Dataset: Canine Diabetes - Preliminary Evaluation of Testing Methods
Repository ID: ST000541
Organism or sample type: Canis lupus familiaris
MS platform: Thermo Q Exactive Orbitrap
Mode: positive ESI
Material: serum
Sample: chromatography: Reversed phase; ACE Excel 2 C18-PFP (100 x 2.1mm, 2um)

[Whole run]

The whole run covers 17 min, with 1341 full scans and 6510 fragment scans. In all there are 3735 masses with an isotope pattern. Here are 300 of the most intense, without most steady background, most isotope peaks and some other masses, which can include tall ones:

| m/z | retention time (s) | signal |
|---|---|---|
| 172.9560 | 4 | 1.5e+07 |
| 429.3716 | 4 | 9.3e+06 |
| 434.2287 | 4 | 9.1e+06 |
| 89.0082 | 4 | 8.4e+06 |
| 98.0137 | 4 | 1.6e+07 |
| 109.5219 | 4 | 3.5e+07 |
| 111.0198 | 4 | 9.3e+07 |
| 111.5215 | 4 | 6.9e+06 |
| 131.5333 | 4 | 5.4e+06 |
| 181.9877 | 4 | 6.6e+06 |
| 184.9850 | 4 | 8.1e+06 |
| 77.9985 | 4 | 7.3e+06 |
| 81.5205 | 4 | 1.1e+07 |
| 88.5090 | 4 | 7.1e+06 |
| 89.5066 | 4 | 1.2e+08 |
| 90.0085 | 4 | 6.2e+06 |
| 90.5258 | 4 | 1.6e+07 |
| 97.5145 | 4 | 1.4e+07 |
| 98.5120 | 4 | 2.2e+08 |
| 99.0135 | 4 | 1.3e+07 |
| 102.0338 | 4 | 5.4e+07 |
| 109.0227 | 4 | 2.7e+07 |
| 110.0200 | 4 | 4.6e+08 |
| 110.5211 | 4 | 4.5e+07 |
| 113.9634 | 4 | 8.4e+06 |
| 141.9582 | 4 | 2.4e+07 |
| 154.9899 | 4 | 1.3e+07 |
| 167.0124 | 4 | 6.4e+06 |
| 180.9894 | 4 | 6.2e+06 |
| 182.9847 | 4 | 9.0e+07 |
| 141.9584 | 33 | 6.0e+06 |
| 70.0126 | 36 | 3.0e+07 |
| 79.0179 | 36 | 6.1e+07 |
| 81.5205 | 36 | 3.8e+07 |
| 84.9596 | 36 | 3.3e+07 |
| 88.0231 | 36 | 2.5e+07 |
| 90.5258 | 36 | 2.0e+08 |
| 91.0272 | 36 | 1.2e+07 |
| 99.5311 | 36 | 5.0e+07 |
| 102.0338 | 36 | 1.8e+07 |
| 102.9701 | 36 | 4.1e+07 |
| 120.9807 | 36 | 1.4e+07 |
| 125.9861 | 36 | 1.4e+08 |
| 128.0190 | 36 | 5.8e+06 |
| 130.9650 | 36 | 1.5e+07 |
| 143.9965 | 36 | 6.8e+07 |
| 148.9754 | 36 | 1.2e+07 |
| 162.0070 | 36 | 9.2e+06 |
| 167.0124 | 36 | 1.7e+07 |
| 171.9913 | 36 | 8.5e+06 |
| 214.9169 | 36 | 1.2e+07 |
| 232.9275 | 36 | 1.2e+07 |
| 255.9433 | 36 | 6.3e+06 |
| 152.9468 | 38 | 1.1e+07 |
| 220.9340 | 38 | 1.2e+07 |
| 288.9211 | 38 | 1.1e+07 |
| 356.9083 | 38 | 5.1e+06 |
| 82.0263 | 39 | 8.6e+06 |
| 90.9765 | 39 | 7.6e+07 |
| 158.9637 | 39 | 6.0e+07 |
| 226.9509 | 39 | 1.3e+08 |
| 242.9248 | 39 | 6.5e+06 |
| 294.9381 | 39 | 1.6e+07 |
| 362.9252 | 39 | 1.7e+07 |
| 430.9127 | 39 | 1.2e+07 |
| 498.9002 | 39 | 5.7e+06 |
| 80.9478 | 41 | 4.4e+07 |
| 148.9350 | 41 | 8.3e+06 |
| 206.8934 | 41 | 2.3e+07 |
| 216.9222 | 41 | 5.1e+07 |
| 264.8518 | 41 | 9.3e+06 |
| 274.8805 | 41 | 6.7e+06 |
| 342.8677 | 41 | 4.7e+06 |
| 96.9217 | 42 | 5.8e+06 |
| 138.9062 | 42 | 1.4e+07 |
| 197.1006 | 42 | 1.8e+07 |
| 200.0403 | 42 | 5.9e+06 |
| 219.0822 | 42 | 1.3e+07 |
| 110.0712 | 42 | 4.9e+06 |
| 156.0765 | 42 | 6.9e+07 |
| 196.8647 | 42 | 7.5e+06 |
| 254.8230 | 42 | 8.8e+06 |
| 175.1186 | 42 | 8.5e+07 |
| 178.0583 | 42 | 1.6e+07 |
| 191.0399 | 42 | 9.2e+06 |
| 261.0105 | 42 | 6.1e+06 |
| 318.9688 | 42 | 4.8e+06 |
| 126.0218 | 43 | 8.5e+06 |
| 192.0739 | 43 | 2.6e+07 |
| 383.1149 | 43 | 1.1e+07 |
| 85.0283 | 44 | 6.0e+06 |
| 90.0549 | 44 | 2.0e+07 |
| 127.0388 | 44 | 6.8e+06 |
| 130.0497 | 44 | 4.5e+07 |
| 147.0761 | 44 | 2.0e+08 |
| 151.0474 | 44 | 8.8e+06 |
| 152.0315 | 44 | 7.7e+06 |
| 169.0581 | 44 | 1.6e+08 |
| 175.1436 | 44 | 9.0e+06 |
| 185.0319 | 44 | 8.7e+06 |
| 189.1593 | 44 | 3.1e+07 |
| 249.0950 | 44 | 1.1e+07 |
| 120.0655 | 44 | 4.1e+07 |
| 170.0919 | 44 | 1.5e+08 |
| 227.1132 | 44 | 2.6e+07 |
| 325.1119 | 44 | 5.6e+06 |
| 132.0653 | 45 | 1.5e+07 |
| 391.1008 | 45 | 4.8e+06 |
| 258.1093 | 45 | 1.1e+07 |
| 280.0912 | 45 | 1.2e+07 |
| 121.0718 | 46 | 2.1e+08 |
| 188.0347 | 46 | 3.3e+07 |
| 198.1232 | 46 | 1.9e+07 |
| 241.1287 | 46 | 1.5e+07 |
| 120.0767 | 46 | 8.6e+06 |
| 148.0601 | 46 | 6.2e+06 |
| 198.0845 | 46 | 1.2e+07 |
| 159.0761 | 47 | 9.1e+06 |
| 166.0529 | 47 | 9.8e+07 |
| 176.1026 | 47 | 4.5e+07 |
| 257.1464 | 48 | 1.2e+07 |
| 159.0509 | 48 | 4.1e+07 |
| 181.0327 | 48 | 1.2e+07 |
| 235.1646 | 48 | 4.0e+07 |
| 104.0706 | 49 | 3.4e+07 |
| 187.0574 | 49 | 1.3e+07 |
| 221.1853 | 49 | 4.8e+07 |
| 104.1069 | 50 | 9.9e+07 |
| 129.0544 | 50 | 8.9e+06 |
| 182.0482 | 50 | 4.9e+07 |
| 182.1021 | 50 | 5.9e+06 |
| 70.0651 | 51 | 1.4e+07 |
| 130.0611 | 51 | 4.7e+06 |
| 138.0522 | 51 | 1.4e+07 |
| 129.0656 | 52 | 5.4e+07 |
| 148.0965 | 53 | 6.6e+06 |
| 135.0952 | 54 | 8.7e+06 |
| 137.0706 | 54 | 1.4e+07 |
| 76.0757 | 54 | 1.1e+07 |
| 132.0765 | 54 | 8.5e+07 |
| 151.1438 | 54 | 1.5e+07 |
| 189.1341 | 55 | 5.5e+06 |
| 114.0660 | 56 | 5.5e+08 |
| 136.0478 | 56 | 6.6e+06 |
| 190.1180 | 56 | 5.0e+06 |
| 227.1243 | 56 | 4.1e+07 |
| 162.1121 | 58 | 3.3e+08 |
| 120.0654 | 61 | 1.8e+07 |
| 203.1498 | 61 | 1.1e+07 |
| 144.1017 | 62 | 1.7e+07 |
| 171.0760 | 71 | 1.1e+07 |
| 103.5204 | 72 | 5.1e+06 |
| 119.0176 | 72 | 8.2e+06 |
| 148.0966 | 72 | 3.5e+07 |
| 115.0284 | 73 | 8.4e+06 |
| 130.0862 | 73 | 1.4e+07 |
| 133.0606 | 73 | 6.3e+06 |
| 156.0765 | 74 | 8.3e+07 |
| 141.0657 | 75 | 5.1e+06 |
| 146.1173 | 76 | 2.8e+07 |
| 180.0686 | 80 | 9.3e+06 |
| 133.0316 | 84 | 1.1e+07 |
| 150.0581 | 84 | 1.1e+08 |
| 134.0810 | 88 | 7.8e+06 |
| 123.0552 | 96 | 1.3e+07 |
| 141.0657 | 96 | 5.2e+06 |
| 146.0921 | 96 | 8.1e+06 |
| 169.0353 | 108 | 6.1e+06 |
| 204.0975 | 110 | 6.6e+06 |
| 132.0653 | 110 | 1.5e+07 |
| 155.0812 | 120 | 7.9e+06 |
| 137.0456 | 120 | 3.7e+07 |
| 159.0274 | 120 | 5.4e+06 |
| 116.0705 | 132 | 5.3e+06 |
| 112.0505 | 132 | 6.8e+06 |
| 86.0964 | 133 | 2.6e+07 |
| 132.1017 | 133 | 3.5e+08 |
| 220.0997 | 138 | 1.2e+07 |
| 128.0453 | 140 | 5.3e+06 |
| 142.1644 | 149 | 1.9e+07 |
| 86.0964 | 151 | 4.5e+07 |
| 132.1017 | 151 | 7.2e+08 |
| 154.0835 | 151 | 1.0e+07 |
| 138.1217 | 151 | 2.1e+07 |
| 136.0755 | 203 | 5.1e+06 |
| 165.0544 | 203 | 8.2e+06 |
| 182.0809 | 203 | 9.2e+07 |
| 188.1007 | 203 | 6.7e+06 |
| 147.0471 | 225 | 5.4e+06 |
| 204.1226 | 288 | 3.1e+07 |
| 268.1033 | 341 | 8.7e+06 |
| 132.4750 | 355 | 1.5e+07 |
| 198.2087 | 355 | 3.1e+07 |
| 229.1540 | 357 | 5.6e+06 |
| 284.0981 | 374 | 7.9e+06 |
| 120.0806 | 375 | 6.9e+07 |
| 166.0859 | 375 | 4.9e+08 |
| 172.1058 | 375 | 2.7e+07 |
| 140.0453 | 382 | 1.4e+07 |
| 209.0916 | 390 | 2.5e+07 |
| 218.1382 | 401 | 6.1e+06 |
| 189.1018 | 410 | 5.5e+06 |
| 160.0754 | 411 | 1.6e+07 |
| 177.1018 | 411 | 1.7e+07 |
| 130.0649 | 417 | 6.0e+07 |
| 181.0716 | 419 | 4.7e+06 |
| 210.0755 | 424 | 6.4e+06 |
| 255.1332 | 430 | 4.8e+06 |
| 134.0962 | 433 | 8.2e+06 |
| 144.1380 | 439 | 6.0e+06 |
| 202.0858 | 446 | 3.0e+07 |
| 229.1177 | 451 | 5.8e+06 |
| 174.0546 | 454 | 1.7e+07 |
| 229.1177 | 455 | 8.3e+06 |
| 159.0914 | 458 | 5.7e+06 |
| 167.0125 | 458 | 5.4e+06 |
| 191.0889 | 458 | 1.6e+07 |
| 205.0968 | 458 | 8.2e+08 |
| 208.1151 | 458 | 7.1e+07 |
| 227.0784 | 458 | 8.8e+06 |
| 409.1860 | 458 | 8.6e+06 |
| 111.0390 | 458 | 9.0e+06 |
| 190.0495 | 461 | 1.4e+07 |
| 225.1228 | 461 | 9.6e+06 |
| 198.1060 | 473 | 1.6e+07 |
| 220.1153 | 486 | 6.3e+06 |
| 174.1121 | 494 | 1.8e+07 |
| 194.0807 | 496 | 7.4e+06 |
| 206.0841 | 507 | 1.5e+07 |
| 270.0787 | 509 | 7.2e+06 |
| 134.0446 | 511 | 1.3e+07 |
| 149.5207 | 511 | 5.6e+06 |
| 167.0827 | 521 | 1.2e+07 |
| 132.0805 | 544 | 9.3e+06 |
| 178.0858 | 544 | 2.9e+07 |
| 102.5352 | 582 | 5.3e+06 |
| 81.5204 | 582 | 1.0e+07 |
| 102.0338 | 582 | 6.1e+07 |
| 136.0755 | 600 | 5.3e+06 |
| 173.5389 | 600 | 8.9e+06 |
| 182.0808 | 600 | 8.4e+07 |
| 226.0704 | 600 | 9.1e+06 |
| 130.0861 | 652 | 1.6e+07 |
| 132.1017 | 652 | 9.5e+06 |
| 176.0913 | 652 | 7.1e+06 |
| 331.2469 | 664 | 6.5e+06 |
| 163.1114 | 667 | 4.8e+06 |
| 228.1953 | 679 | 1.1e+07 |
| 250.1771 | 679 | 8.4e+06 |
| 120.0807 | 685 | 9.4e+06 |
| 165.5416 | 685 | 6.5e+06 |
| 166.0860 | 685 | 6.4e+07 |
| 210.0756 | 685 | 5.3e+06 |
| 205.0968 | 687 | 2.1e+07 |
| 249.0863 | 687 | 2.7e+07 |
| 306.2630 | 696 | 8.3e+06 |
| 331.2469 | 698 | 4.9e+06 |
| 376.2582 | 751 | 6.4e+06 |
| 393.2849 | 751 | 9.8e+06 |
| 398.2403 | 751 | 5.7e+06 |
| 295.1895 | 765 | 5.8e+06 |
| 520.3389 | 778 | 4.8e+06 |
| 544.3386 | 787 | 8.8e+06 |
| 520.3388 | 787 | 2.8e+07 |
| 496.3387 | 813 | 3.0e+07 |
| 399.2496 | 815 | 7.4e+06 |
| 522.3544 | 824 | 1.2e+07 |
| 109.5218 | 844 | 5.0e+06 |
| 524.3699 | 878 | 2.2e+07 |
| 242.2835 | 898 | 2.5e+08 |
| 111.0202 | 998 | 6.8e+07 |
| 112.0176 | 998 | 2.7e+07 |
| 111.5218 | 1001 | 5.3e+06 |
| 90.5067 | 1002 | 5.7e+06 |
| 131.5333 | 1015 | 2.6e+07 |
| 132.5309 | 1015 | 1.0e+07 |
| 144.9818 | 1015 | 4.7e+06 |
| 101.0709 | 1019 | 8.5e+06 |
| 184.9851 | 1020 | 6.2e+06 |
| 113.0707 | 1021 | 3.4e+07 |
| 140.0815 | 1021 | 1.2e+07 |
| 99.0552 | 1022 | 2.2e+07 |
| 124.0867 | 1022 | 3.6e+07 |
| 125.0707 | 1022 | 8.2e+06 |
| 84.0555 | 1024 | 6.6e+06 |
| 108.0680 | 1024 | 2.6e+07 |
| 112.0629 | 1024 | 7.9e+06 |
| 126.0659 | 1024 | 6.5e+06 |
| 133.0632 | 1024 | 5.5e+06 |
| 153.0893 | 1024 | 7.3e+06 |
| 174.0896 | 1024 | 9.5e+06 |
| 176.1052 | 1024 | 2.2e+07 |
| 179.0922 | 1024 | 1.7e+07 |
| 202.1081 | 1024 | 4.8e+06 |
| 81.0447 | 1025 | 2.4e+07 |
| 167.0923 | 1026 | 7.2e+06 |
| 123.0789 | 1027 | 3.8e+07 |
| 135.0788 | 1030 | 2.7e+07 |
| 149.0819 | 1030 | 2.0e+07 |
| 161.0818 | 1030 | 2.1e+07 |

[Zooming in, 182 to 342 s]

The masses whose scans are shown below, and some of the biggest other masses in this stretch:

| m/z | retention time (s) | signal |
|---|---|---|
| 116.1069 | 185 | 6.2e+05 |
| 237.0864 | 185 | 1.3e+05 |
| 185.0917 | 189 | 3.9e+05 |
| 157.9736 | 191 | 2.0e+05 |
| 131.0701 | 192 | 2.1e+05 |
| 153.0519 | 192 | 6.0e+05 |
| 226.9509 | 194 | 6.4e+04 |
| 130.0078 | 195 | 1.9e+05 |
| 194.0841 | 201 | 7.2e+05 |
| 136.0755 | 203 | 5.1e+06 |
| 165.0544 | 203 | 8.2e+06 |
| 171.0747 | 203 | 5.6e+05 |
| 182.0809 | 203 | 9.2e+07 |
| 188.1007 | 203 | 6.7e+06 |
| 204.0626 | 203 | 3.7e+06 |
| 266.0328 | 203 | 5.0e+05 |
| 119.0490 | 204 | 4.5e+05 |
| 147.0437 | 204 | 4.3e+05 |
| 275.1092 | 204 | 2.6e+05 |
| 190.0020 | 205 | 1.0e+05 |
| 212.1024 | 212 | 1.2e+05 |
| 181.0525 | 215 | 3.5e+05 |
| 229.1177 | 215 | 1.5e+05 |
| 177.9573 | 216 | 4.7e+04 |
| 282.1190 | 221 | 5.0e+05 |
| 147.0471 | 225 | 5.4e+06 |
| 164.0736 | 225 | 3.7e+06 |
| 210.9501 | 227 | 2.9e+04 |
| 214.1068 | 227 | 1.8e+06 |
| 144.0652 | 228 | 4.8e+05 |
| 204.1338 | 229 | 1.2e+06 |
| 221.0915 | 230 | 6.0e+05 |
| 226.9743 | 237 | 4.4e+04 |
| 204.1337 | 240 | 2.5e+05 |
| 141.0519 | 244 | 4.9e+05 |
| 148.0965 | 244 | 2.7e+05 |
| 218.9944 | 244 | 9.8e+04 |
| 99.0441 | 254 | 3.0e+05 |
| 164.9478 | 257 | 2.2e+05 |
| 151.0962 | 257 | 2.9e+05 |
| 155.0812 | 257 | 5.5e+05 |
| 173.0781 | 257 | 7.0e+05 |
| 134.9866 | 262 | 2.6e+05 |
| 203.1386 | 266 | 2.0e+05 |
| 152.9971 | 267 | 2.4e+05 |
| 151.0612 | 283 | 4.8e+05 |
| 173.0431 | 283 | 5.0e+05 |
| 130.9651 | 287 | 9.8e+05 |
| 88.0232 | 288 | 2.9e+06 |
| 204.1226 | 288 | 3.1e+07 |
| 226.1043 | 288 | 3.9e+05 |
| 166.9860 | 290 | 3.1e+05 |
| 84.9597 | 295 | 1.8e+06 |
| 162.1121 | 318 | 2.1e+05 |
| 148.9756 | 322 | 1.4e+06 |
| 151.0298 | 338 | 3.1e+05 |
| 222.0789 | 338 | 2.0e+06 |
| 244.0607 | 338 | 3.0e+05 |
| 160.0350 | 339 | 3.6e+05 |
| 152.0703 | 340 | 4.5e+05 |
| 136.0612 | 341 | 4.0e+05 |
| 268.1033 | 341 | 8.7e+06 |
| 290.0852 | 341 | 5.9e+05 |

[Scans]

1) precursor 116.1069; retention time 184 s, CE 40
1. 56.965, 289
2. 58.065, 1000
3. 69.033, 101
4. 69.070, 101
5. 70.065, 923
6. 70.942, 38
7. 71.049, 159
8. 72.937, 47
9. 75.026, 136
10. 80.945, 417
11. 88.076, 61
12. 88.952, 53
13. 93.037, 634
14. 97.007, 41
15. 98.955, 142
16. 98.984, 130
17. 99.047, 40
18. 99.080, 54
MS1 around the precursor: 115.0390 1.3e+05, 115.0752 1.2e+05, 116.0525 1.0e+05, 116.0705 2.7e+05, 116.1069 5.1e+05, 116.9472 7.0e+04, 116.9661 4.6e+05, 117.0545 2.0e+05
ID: Ion formula C6H14NO+; adduct and structure open.
Assigned peaks:
- 99.080: C6H11O+ (loss of NH3)
- 88.076: C4H10NO+ (loss of C2H4)
- 71.049: C4H7O+ (loss of C2H7N)
- 70.065: C4H8N+ (loss of C2H6O)
- 69.070: C5H9+ (loss of CH5NO)
- 58.065: C3H8N+ (loss of C3H6O)

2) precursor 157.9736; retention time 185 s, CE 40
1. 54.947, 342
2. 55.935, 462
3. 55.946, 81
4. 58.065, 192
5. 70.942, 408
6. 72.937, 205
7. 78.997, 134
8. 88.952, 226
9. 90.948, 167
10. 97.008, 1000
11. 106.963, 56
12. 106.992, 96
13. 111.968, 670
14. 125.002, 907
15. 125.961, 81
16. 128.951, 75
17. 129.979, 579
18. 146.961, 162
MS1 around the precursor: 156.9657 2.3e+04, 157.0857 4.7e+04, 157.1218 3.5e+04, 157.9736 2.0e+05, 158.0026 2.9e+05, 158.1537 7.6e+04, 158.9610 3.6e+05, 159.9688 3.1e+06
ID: Likely inorganic or metal-containing ion. The spectrum may be mixed.

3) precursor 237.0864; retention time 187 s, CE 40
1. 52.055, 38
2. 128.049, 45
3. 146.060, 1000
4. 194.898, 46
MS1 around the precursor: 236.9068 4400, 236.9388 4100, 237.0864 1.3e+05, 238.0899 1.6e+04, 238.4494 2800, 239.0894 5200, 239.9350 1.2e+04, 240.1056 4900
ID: Ion formula C11H13N2O4+; adduct and structure open.
Possible structures for C11H12N2O4 [M+H]+ (probability):
- Formylkynurenine, NC(CC(=O)c1ccccc1NC=O)C(=O)O, p=0.34
- 3-(3-hydroxy-2-oxo-2,3-dihydro-1H-indol-3-yl)-alanine, NC(CC1(O)C(=O)Nc2ccccc21)C(=O)O, p=0.03
- other, p=0.63
Assigned peaks:
- 146.060: C9H8NO+ (loss of C2H5NO3)
- 128.049: C9H6N+

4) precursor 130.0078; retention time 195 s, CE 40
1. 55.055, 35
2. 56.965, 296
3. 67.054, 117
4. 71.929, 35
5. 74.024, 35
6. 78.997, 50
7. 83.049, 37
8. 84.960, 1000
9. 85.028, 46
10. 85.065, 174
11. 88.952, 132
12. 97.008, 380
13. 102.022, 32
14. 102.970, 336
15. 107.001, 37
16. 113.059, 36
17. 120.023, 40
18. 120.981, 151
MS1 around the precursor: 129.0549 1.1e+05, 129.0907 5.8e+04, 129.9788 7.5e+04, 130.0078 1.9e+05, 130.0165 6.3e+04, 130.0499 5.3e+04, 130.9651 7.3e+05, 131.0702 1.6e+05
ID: No annotation. The spectrum may be mixed.

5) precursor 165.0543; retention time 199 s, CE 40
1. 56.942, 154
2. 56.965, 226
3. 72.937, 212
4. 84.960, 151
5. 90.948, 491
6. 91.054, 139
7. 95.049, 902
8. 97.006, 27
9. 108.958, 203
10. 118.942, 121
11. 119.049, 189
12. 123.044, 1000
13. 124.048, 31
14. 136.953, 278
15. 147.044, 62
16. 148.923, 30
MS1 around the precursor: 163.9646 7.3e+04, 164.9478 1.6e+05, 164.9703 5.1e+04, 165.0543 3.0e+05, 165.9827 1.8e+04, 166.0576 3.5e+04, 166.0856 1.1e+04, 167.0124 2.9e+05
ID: Ion formula C9H9O3+; adduct and structure open.
Assigned peaks:
- 147.044: C9H7O2+ (loss of H2O)
- 123.044: C7H7O2+ (loss of C2H2O)
- 119.049: C8H7O+ (loss of CH2O2)
- 95.049: C6H7O+ (loss of C3H2O2)
- 91.054: C7H7+ (loss of C2H2O3)

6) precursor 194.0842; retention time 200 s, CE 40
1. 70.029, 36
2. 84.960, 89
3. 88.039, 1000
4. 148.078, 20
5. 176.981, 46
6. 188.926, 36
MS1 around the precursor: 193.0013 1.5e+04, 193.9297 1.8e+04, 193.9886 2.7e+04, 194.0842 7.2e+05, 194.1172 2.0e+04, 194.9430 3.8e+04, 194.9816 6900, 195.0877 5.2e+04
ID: Tentative composition C7H16NO3S+.
Assigned peaks:
- 88.039: C3H6NO2+

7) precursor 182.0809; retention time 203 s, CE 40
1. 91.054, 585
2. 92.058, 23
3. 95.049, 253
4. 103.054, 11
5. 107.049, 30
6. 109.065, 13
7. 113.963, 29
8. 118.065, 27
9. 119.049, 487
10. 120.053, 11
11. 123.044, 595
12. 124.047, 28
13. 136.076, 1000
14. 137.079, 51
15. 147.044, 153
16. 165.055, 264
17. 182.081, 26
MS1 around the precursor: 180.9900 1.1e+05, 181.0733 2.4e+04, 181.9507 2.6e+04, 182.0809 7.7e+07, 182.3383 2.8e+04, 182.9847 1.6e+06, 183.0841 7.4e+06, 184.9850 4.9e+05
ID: Putatively Tyrosine (C9H11NO3, [M+H]+): c1(O)ccc(CC(N)C(=O)O)cc1. Compound class: Carboxylic acids and derivatives.
Assigned peaks:
- 182.081: C9H12NO3+ precursor
- 165.055: C9H9O3+ (loss of NH3)
- 147.044: C9H7O2+ (loss of H2O + NH3)
- 136.076: C8H10NO+ (loss of CH2O2)
- 123.044: C7H7O2+ (loss of C2H5NO)
- 119.049: C8H7O+ (loss of CH5NO2)
- 118.065: C8H8N+ (loss of CH2O2 + H2O)
- 109.065: C7H9O+ (loss of C2H3NO2)
- 107.049: C7H7O+ (loss of C2H5NO2)
- 103.054: C8H7+ (loss of CH5NO3)
- 95.049: C6H7O+ (loss of C3H5NO2)
- 91.054: C7H7+ (loss of C2H5NO3)

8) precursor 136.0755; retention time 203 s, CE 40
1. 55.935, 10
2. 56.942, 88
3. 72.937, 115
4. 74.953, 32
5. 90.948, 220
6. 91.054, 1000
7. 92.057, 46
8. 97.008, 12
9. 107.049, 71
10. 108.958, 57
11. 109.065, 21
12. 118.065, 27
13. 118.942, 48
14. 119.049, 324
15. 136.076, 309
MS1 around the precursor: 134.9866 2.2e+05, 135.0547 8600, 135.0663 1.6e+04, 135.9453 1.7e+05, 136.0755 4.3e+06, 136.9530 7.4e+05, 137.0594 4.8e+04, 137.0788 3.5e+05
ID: Comes out with scan 7, which has this ion among its fragments, so it may be a piece broken off in the ion source. Without that clue: Ion formula C8H10NO+; adduct and structure open. May be an in-source fragment.
Assigned peaks:
- 136.076: C8H10NO+ precursor
- 119.049: C8H7O+ (loss of NH3)
- 107.049: C7H7O+ (loss of CH3N)
- 91.054: C7H7+ (loss of CH3NO)

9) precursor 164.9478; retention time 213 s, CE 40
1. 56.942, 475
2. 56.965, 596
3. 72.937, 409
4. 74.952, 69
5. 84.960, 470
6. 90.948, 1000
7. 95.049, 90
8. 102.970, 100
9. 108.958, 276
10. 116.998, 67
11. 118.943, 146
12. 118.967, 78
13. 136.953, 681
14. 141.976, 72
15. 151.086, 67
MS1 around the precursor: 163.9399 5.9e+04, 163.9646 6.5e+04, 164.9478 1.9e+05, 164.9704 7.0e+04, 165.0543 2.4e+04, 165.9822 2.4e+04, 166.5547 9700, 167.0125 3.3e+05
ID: Likely inorganic or metal-containing ion.

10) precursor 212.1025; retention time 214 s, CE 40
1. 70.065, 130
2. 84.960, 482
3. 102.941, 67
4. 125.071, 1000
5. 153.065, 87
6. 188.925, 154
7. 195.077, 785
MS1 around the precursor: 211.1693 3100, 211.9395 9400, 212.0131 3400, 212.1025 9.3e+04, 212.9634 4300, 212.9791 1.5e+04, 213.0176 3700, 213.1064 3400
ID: C9H14N3O3+; most likely C9H13N3O3 as [M+H]+. No structure assigned. Likely class: Carboxylic acids and derivatives.
Possible structures for C9H13N3O3 [M+H]+ (probability):
- NC(=O)CC1NC(=O)C2CCCN2C1=O (in silico), p=0.12
- other, p=0.88
Assigned peaks:
- 195.077: C9H11N2O3+ (loss of NH3)
- 153.065: C7H9N2O2+ (loss of C2H5NO)
- 125.071: C6H9N2O+ (loss of C3H5NO2)
- 70.065: C4H8N+

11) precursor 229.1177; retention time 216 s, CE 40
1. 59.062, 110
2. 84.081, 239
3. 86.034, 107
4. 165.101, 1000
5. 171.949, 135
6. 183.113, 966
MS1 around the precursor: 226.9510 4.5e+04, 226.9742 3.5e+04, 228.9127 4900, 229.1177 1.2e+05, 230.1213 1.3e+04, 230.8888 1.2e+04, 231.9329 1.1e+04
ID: Ion formula C10H17N2O4+; adduct and structure open. Likely class: Carboxylic acids and derivatives.
Assigned peaks:
- 183.113: C9H15N2O2+ (loss of CH2O2)
- 165.101: C9H13N2O+ (loss of CH2O2 + H2O)
- 84.081: C5H10N+

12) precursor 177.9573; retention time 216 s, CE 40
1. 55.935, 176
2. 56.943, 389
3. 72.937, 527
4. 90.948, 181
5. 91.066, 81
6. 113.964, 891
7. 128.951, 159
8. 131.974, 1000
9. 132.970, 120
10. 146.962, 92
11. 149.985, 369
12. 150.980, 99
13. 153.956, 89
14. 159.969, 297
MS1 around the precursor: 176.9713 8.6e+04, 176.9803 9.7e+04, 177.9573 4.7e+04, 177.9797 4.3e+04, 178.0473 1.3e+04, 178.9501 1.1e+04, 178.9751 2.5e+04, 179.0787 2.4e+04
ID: Likely inorganic or metal-containing ion. The spectrum may be mixed.

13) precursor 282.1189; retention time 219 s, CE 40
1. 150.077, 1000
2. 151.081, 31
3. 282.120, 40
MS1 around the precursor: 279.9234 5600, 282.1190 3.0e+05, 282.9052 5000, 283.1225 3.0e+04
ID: Ion formula C11H16N5O4+; adduct and structure open. Likely class: Purine nucleosides.
Assigned peaks:
- 282.120: C11H16N5O4+ precursor
- 150.077: C6H8N5+

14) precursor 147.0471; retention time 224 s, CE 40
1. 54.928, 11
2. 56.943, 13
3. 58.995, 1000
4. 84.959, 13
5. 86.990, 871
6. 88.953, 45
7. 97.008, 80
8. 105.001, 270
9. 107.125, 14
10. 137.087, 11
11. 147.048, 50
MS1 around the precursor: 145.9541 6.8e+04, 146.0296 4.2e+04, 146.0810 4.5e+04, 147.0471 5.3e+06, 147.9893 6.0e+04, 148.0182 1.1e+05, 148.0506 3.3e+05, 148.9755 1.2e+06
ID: Ion formula C6H11O2S+; adduct and structure open.
Assigned peaks:
- 147.048: C6H11O2S+ precursor
- 105.001: C3H5O2S+ (loss of C3H6)
- 86.990: C3H3OS+ (loss of C3H8O)
- 58.995: C2H3S+ (loss of C4H8O2)

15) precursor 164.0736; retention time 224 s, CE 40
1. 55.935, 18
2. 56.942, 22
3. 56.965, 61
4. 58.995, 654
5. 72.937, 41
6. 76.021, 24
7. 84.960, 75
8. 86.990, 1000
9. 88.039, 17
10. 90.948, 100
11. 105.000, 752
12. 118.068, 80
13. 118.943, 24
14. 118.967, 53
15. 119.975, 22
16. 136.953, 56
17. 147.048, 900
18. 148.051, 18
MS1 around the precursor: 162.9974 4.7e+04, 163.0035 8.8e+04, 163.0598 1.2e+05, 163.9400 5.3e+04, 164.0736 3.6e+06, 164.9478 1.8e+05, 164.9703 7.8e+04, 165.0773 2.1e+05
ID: Ion formula C6H14NO2S+; adduct and structure open. Likely class: Carboxylic acids and derivatives.
Assigned peaks:
- 147.048: C6H11O2S+ (loss of NH3)
- 118.068: C5H12NS+ (loss of CH2O2)
- 105.000: C3H5O2S+ (loss of C3H9N)
- 86.990: C3H3OS+
- 58.995: C2H3S+

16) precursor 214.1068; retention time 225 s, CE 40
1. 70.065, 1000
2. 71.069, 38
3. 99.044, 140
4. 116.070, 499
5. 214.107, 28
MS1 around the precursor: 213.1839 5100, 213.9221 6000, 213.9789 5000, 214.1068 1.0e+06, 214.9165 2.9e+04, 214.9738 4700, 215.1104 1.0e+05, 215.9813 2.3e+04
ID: C10H16NO4+; most likely C10H15NO4 as [M+H]+. No structure assigned. Likely class: Carboxylic acids and derivatives.
Assigned peaks:
- 214.107: C10H16NO4+ precursor
- 116.070: C5H10NO2+ (loss of C5H6O2)
- 99.044: C5H7O2+
- 70.065: C4H8N+

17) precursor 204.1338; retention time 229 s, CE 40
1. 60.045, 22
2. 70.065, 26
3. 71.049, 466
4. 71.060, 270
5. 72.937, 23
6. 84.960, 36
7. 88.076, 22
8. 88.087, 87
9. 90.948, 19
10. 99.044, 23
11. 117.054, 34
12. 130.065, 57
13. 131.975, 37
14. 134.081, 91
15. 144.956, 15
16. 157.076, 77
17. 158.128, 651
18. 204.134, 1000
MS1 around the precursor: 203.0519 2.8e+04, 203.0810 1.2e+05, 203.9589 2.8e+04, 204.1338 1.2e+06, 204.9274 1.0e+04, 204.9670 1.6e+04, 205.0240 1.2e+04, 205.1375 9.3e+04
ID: C8H18N3O3+; most likely C8H17N3O3 as [M+H]+. No structure assigned. Likely class: Carboxylic acids and derivatives.
Assigned peaks:
- 204.134: C8H18N3O3+ precursor
- 158.128: C7H16N3O+ (loss of CH2O2)
- 134.081: C5H12NO3+ (loss of C3H6N2)
- 117.054: C5H9O3+ (loss of C3H9N3)
- 88.087: C3H10N3+
- 71.060: C3H7N2+
- 71.049: C4H7O+

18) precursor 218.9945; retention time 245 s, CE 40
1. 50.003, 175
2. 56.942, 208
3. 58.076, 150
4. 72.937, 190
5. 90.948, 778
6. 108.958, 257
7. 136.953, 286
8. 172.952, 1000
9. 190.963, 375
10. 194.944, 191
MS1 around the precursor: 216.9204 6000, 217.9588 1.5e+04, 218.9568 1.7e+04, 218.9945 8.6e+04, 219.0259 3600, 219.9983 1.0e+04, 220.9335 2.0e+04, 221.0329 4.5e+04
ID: Likely inorganic or metal-containing ion.

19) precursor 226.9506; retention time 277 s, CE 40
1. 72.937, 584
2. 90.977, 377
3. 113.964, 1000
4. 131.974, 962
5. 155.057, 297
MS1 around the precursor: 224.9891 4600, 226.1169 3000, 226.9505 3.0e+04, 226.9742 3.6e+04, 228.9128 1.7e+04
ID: Likely salt cluster ion. The spectrum may be mixed.

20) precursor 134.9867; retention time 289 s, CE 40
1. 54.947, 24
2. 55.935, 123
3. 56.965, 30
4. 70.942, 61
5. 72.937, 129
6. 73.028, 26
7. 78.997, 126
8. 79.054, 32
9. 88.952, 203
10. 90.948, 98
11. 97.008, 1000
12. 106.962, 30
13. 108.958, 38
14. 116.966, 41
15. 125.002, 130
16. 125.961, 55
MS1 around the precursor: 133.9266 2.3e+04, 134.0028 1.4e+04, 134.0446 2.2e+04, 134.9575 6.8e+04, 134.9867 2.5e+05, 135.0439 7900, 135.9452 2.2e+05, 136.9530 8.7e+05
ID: Likely inorganic or metal-containing ion.

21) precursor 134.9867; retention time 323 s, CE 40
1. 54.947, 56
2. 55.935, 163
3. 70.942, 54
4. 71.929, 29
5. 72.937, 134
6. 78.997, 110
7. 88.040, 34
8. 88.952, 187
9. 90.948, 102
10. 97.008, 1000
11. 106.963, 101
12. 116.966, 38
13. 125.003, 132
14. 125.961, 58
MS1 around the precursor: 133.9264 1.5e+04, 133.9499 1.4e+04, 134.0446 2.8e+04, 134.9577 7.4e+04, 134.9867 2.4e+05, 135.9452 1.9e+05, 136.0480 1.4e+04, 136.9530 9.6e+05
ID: Likely inorganic or metal-containing ion.

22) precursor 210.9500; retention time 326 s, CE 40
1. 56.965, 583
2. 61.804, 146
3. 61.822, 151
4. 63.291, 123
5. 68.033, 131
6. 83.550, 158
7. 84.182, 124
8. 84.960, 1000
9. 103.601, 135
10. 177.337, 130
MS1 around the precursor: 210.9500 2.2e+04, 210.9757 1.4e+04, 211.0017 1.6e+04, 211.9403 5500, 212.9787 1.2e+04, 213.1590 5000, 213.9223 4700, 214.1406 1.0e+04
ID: Likely inorganic or metal-containing ion. A better scan would help confirm this. The spectrum may be mixed.

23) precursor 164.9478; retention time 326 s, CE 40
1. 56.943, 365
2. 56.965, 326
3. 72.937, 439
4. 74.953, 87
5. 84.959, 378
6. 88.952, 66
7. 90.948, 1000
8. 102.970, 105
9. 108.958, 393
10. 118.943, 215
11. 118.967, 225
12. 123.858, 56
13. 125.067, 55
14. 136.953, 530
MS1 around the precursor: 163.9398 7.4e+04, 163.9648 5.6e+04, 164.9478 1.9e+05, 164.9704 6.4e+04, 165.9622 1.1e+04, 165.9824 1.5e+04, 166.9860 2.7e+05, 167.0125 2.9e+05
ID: Likely inorganic or metal-containing ion.

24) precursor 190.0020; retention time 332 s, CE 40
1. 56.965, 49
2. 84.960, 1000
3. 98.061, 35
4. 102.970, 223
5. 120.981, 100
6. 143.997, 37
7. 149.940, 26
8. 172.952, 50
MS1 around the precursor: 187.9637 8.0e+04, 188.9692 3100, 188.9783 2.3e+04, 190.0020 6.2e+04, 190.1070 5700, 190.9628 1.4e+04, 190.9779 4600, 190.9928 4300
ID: Likely inorganic or metal-containing ion.

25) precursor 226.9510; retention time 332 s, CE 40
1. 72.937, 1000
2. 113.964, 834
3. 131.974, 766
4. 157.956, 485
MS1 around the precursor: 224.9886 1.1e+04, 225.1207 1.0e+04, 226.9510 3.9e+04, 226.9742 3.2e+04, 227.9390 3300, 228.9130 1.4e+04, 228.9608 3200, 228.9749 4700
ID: Likely salt cluster ion.

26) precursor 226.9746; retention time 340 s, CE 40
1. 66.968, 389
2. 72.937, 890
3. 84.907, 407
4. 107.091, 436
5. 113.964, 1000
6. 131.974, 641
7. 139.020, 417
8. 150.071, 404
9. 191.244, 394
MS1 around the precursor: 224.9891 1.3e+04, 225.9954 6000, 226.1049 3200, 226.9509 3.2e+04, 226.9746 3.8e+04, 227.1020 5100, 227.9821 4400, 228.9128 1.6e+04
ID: Likely inorganic or metal-containing ion.

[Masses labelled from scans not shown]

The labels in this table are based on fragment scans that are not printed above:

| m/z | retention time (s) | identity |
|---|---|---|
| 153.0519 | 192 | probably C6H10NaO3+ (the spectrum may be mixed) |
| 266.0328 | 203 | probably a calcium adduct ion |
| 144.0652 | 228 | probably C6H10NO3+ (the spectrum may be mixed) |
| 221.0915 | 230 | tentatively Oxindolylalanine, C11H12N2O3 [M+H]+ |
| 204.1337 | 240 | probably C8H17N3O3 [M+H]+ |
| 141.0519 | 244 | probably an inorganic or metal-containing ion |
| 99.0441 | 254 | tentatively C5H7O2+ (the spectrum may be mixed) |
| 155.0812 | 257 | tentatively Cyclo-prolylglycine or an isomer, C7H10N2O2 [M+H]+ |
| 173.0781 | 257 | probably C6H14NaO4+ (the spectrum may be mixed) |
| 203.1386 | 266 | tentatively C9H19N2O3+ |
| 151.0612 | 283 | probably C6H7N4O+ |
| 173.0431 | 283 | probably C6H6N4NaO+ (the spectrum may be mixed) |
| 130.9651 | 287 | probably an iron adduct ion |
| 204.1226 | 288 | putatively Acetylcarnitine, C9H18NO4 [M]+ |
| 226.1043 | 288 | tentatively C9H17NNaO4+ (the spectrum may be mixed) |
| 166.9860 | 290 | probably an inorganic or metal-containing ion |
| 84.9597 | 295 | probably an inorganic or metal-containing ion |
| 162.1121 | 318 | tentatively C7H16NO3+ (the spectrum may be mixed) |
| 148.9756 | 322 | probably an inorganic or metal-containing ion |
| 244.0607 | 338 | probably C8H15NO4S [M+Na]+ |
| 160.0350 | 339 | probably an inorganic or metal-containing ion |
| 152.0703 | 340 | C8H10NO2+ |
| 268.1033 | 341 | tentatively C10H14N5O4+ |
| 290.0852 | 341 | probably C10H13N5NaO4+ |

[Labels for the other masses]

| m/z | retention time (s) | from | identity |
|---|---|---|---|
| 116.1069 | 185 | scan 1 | C6H14NO+ |
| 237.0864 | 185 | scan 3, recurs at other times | C11H13N2O4+ (perhaps background, or a peak's tail) |
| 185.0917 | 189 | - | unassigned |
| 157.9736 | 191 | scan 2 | probably an inorganic or metal-containing ion |
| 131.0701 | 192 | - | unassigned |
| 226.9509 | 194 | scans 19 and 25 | probably a salt cluster ion |
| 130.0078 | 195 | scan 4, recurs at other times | unassigned (perhaps background, or a peak's tail) |
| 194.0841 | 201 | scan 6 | tentatively C7H16NO3S+ |
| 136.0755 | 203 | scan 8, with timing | C8H10NO+, probably an in-source fragment of the molecule that gives 182.0809 (putatively Tyrosine) |
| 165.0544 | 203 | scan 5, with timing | probably [M+H-NH3]+ of the molecule that gives 182.0809 (putatively Tyrosine) |
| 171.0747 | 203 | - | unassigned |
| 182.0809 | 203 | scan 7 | putatively Tyrosine, C9H11NO3 [M+H]+ |
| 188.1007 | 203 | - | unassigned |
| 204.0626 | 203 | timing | probably [M+Na]+ of the molecule that gives 182.0809 (putatively Tyrosine) |
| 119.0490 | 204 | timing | probably an in-source fragment of the molecule that gives 182.0809 (putatively Tyrosine) |
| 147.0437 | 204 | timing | probably an in-source fragment of the molecule that gives 182.0809 (putatively Tyrosine) |
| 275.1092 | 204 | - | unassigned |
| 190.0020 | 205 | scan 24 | probably an inorganic or metal-containing ion |
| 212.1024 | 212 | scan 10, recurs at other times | probably C9H13N3O3 [M+H]+ (perhaps background, or a peak's tail) |
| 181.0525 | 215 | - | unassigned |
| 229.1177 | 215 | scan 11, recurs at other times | C10H17N2O4+ (perhaps background, or a peak's tail) |
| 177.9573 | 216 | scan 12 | probably an inorganic or metal-containing ion |
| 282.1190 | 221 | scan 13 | C11H16N5O4+ |
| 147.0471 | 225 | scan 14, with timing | C6H11O2S+, probably an in-source fragment of the molecule that gives 164.0736 (C6H14NO2S+) |
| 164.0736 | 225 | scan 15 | C6H14NO2S+ |
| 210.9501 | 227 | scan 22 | probably an inorganic or metal-containing ion |
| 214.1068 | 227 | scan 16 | probably C10H15NO4 [M+H]+ |
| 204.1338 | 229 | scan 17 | probably C8H17N3O3 [M+H]+ |
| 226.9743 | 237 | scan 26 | probably an inorganic or metal-containing ion |
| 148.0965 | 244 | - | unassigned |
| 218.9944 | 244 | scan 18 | probably an inorganic or metal-containing ion |
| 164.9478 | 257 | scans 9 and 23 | probably an inorganic or metal-containing ion |
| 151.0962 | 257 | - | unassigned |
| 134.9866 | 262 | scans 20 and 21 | probably an inorganic or metal-containing ion |
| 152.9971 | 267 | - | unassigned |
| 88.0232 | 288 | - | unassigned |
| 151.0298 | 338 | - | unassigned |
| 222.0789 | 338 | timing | probably [M+H]+ of the molecule that gives 244.0607 (C8H15NO4S) |
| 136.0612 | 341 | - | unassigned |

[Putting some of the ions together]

- At 203 s, 6 masses probably come from one molecule, putatively Tyrosine (C9H11NO3): 182.0809 [M+H]+, 204.0626 [M+Na]+, 165.0544 [M+H-NH3]+, 119.0490 fragment, 136.0755 fragment and 147.0437 fragment.
- At 338 s, 2 masses probably come from one molecule, C8H15NO4S: 244.0607 [M+Na]+ and 222.0789 [M+H]+.